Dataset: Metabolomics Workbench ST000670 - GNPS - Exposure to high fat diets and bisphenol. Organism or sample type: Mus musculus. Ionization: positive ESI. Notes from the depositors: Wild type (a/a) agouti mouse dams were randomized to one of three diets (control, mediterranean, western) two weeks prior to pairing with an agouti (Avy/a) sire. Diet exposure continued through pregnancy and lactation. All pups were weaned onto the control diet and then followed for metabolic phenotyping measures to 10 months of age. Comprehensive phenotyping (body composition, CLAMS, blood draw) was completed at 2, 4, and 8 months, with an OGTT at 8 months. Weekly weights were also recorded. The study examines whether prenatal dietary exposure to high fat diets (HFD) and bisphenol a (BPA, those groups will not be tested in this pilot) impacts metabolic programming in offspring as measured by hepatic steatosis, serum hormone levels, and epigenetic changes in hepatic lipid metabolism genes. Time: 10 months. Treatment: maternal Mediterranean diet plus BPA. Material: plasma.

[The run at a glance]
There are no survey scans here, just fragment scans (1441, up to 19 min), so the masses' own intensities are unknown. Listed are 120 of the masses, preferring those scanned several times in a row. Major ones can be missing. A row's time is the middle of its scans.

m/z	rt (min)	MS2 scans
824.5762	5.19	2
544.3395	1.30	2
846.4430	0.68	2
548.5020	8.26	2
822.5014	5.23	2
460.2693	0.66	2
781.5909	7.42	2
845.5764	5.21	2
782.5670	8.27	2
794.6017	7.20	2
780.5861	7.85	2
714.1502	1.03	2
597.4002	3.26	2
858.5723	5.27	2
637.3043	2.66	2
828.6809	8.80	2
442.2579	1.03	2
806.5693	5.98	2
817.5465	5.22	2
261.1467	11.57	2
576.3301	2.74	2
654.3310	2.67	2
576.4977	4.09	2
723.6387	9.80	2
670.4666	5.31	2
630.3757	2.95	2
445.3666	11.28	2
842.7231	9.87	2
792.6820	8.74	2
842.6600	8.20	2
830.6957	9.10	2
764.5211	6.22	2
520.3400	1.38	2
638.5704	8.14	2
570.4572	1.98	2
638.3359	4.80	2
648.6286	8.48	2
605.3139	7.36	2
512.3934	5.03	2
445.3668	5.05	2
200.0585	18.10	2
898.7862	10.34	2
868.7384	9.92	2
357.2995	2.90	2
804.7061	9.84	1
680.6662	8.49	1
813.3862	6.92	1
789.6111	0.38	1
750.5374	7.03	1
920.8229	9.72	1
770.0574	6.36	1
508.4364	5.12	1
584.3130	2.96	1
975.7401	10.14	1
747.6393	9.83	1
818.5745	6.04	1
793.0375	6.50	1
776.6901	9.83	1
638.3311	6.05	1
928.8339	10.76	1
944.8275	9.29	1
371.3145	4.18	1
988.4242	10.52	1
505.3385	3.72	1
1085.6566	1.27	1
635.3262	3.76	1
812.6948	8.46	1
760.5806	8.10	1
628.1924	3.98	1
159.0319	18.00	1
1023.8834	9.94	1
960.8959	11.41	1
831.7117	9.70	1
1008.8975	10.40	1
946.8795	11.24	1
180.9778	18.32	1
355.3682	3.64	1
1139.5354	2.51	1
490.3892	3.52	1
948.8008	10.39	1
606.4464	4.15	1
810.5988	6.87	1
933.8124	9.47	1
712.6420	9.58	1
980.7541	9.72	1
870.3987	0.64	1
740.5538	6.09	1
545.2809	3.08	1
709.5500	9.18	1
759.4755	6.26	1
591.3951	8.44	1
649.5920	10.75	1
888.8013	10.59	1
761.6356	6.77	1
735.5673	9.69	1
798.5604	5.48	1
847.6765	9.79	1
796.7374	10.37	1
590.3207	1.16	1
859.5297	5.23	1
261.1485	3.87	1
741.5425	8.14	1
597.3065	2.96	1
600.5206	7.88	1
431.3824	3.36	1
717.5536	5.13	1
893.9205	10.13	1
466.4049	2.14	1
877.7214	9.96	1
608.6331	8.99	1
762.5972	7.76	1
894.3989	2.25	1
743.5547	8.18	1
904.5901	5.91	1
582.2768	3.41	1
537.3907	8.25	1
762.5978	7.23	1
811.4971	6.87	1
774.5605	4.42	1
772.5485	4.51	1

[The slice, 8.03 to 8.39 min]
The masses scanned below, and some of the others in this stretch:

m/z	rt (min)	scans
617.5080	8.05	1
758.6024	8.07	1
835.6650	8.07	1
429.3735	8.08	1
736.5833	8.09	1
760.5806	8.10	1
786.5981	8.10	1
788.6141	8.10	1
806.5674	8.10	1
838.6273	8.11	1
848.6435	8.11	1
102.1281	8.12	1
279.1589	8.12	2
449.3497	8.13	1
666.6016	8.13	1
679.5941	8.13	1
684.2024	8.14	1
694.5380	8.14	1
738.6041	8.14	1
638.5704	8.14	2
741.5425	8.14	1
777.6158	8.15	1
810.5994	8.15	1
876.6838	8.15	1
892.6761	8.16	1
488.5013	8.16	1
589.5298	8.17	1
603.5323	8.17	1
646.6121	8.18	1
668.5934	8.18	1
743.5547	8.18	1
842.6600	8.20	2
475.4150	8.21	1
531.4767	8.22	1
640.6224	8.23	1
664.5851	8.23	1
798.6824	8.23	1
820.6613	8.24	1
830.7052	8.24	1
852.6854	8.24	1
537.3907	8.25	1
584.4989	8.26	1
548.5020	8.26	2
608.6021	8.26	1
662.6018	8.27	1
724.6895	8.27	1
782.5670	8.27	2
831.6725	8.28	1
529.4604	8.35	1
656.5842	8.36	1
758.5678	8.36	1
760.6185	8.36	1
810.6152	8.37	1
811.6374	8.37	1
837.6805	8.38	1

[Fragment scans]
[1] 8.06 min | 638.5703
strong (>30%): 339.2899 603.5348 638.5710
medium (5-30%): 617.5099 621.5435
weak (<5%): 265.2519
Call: diacylglycerol; DG 18:1_18:1; C39H72O5; [M+NH4]+.
Assigned peaks: 638.5710 C39H76NO5+ precursor; 621.5435 C39H73O5+ loss of NH3; 603.5348 C39H71O4+ loss of H2O + NH3; 339.2899 C21H39O3+

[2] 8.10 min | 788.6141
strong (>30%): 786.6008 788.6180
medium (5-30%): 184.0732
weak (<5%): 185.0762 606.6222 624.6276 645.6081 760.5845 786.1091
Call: Level 3: PC 36:1 | C44H86NO8P | [M+H]+. Only the total of carbons and double bonds is known.
Assigned peaks: 788.6180 C44H87NO8P+ precursor; 760.5845 C42H83NO8P+ loss of C2H4; 184.0732 C5H15NO4P+

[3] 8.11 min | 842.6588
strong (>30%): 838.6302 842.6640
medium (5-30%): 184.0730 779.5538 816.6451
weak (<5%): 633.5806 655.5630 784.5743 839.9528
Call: Best ion formula, uncertain: C48H93NO8P+.

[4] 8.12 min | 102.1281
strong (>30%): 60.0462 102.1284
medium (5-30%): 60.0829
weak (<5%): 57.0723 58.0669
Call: Best ion formula, uncertain: C6H16N+.

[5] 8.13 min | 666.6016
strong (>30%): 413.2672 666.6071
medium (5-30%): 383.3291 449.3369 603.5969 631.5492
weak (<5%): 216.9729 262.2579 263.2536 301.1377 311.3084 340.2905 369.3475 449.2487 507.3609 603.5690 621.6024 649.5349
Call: Best ion formula, uncertain: C41H80NO5+. A better scan would help confirm this.

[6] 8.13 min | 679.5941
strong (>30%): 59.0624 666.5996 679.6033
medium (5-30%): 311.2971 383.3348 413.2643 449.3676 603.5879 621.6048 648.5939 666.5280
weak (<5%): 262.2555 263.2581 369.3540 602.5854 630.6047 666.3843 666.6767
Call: Likely inorganic or metal-containing ion. A better scan would help confirm this. Confidence 0.78.

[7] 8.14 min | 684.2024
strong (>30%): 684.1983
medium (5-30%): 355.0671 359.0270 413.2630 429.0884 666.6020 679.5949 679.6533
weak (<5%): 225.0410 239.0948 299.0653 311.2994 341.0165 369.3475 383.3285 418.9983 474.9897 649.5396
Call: Likely siloxane background ion. A better scan would help confirm this. Confidence 0.93.

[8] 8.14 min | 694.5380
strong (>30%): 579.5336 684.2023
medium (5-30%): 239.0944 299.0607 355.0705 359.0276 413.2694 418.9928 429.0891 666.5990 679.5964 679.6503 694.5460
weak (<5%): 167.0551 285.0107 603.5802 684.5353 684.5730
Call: Composition C37H77NO8P+; not identified further. Much of the strong signal is not assigned to this ion.

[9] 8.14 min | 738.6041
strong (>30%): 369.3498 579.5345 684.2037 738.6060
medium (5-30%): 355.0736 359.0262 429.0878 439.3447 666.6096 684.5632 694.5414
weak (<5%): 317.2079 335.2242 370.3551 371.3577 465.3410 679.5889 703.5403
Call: Best ion formula, uncertain: C47H80NO5+. Confidence 0.56.
Assigned peaks: 738.6060 C47H80NO5+ precursor; 694.5414 C44H72NO5+ loss of C3H8; 579.5345 C37H71O4+; 369.3498 C27H45+

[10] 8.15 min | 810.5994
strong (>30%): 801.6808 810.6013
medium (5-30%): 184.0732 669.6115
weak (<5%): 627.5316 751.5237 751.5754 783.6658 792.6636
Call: Elutes with scan 2, and together they fit one molecule, C44H86NO8P, as [M+H]+ there and [M+Na]+ here. From this scan alone: Composition C46H85NO8P+; not identified further.

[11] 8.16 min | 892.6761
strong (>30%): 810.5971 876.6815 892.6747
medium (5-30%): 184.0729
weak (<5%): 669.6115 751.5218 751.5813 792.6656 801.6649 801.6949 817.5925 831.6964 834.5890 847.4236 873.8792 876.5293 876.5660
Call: Best ion formula, uncertain: C52H95NO8P+. A better scan would help confirm this. Confidence 0.82.
Assigned peaks: 892.6747 C52H95NO8P+ precursor; 810.5971 C46H85NO8P+ loss of C6H10; 184.0729 C5H15NO4P+

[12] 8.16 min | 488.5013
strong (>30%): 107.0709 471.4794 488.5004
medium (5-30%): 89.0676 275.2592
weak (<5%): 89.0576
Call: C30H66NO3+; most likely C30H62O3 as [M+NH4]+. No structure assigned. A better scan would help confirm this. Confidence 0.78.
Ranked candidates for C30H62O3 [M+NH4]+: 1-[2-(2-tridecoxyethoxy)ethoxy]tridecane, CCCCCCCCCCCCCOCCOCCOCCCCCCCCCCCCC: 16%; 1-[2-(2-dodecoxyethoxy)ethoxy]tetradecane, CCCCCCCCCCCCCCOCCOCCOCCCCCCCCCCCC: 7%; CCCCCCCCCCCCCCCCCCCCCCCCCCOCCOCCO (in silico): 3%; other: 74%
Assigned peaks: 488.5004 C30H66NO3+ precursor; 471.4794 C30H63O3+ loss of NH3; 275.2592 C16H35O3+; 107.0709 C4H11O3+

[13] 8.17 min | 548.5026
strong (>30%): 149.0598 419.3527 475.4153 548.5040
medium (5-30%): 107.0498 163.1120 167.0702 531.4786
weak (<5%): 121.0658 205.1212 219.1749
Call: Composition C35H66NO3+; not identified further. Confidence 1.00. Class: Fatty Acyls.
Assigned peaks: 548.5040 C35H66NO3+ precursor; 531.4786 C35H63O3+ loss of NH3; 475.4153 C31H55O3+ loss of C4H11N; 419.3527 C27H47O3+; 167.0702 C9H11O3+; 163.1120 C11H15O+; 149.0598 C9H9O2+; 107.0498 C7H7O+

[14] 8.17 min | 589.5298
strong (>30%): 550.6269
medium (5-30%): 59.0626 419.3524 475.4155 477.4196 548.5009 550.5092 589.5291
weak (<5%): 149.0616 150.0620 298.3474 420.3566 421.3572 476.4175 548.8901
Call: Composition C37H69N2O3+; not identified further. This ion alone may not settle the call. Much of the strong signal is not assigned to this ion.

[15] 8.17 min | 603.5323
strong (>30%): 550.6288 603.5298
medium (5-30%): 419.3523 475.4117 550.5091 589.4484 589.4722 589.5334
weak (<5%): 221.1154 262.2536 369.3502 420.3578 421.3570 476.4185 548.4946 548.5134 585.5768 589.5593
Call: Best ion formula, uncertain: C39H71O4+. A better scan would help confirm this. Much of the strong signal is not assigned to this ion.

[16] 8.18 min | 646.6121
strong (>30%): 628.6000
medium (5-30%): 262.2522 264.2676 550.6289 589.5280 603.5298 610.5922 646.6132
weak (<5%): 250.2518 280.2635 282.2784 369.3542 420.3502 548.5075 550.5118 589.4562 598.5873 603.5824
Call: Composition C42H80NO3+; not identified further. Confidence 0.99. Class: Sphingolipids.
Assigned peaks: 646.6132 C42H80NO3+ precursor; 628.6000 C42H78NO2+ loss of H2O; 610.5922 C42H76NO+ loss of 2 H2O; 280.2635 C18H34NO+; 264.2676 C18H34N+; 262.2522 C18H32N+

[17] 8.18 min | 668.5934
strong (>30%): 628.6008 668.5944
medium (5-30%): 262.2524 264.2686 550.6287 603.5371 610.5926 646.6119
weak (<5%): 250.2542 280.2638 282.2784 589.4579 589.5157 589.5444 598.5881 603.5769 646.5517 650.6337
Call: C42H79NNaO3+; most likely C42H79NO3 as [M+Na]+. No structure assigned. Confidence 0.94. Class: Sphingolipids.
Assigned peaks: 668.5944 C42H79NNaO3+ precursor; 282.2784 C18H36NO+; 280.2638 C18H34NO+; 264.2686 C18H34N+

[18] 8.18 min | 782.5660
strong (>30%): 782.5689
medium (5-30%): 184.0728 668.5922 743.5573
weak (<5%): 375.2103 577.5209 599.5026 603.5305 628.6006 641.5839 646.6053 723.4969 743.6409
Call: Likely the lipid PC 36:4 (C44H80NO8P, [M+H]+). Confidence 0.87.
Assigned peaks: 782.5689 C44H81NO8P+ precursor; 743.5573 C42H80O8P+ loss of C2HN; 723.4969 C41H72O8P+ loss of C3H9N; 641.5839 C43H77O3+; 599.5026 C39H67O4+; 577.5209 C37H69O4+; 184.0728 C5H15NO4P+

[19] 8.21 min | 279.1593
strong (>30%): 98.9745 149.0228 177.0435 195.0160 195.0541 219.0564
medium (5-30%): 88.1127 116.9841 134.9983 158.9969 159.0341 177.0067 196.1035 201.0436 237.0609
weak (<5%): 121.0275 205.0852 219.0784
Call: C16H23O4+; most likely C16H22O4 as [M+H]+. No structure assigned. Much of the strong signal is not assigned to this ion.

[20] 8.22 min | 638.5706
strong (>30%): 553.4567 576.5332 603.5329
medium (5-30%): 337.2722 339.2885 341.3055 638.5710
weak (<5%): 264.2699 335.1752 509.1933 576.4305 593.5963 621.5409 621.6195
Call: Composition C39H76NO5+; not identified further. Confidence 1.00. Class: Glycerolipids.
Assigned peaks: 638.5710 C39H76NO5+ precursor; 603.5329 C39H71O4+ loss of H2O + NH3; 576.5332 C37H70NO3+ loss of C2H6O2; 341.3055 C21H41O3+; 339.2885 C21H39O3+; 337.2722 C21H37O3+

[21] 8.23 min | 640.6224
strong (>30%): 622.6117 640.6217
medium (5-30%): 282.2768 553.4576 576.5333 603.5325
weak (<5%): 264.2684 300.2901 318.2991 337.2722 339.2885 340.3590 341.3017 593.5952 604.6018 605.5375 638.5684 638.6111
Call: C40H82NO4+; most likely C40H81NO4 as [M+H]+. No structure assigned.

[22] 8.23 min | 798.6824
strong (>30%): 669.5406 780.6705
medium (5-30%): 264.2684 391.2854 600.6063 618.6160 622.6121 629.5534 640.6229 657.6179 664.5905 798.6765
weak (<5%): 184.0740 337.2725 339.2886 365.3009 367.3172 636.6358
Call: Best ion formula, uncertain: C47H92NO8+.

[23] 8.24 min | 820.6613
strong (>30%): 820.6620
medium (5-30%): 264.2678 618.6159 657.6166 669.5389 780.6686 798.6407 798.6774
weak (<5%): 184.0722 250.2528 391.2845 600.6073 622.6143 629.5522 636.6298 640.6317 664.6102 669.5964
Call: Tentatively the lipid HexCer 41:1;O2 (C47H91NO8, [M+Na]+). This ion alone may not settle the call. Confidence 0.69.
Assigned peaks: 820.6620 C47H91NNaO8+ precursor; 636.6298 C41H82NO3+; 629.5522 C39H74NaO4+; 622.6143 C40H80NO3+; 250.2528 C17H32N+

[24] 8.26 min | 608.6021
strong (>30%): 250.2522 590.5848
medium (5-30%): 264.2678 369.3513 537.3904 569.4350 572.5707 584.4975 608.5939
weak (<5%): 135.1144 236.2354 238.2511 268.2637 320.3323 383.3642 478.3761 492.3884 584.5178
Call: Best ion formula, uncertain: C39H78NO3+. A better scan would help confirm this. Confidence 0.65.
Assigned peaks: 608.5939 C39H78NO3+ precursor; 590.5848 C39H76NO2+ loss of H2O; 268.2637 C17H34NO+; 264.2678 C18H34N+; 250.2522 C17H32N+

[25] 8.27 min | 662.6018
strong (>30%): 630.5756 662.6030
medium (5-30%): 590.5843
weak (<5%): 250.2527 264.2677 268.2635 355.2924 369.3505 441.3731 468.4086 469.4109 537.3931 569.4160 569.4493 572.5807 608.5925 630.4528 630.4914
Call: Comes out with scan 21, and together they fit one molecule, C40H81NO4, as [M+H]+ there and [M+Na]+ here. So this ion is probably C40H81NNaO4+.

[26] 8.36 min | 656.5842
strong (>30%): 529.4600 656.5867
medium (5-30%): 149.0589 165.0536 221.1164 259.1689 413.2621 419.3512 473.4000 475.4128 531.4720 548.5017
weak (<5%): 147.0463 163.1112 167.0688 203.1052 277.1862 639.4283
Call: Composition C39H78NO6+; not identified further. A better scan would help confirm this.

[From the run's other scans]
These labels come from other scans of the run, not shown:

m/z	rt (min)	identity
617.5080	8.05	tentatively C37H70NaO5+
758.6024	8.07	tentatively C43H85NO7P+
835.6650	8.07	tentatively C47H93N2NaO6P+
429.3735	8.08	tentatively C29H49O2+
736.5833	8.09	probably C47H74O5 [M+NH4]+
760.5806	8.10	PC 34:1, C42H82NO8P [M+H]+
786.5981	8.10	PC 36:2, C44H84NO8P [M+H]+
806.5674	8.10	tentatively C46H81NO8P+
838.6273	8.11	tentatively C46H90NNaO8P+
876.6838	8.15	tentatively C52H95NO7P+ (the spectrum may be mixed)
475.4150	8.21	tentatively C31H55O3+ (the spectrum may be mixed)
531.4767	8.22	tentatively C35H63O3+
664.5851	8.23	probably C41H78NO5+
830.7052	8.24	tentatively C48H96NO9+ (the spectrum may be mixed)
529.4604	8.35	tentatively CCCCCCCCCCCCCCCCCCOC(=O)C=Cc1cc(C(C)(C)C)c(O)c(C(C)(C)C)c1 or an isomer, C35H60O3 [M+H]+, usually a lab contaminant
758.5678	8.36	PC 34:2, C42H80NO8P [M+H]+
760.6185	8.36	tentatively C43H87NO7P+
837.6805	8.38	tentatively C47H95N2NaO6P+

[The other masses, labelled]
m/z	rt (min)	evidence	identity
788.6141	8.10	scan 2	PC 36:1, C44H86NO8P [M+H]+
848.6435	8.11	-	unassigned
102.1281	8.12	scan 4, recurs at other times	tentatively C6H16N+ (perhaps background, or a peak's tail)
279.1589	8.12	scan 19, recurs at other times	probably C16H22O4 [M+H]+ (the spectrum may be mixed) (perhaps background, or a peak's tail)
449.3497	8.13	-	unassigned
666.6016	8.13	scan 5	tentatively C41H80NO5+
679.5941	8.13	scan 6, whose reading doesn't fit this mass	unassigned
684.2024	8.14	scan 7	probably a siloxane background ion
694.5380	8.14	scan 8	probably C37H77NO8P+ (the spectrum may be mixed)
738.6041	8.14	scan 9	tentatively C47H80NO5+
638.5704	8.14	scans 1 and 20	DG 18:1_18:1, C39H72O5 [M+NH4]+
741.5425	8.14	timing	probably [M+Na]+ of the molecule that gives 736.5833 (C47H74O5)
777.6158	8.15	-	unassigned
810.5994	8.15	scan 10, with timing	probably C46H85NO8P+, though it may just be [M+Na]+ of the molecule that gives 788.6141 (PC 36:1)
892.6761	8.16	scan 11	tentatively C52H95NO8P+
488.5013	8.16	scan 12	probably C30H62O3 [M+NH4]+
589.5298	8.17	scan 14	probably C37H69N2O3+ (the spectrum may be mixed)
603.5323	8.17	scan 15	tentatively C39H71O4+ (the spectrum may be mixed)
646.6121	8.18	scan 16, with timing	probably [M+H]+ of the molecule that gives 668.5934 (C42H79NO3)
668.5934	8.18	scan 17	probably C42H79NO3 [M+Na]+
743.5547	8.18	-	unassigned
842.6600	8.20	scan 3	tentatively C48H93NO8P+
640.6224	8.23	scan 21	probably C40H81NO4 [M+H]+
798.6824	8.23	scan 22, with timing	probably [M+H]+ of the molecule that gives 820.6613 (tentatively HexCer 41:1;O2)
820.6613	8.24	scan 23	tentatively HexCer 41:1;O2, C47H91NO8 [M+Na]+
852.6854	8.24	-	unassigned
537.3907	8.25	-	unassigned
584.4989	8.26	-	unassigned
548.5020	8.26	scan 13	C35H66NO3+
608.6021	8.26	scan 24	tentatively C39H78NO3+
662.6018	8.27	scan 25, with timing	probably [M+Na]+ of the molecule that gives 640.6224 (C40H81NO4)
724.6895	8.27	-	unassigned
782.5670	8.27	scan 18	likely PC 36:4, C44H80NO8P [M+H]+
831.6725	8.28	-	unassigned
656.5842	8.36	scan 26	probably C39H78NO6+
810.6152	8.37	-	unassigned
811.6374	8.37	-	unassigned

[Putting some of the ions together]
- At 8.09 min, 2 masses probably come from one molecule, C47H74O5: 736.5833 [M+NH4]+ and 741.5425 [M+Na]+.
- At 8.18 min, 2 masses probably come from one molecule, C42H79NO3: 668.5934 [M+Na]+ and 646.6121 [M+H]+.
- At 8.23 min, 2 masses probably come from one molecule, C40H81NO4: 640.6224 [M+H]+ and 662.6018 [M+Na]+.
- At 8.24 min, 2 masses probably come from one molecule, tentatively HexCer 41:1;O2 (C47H91NO8): 820.6613 [M+Na]+ and 798.6824 [M+H]+.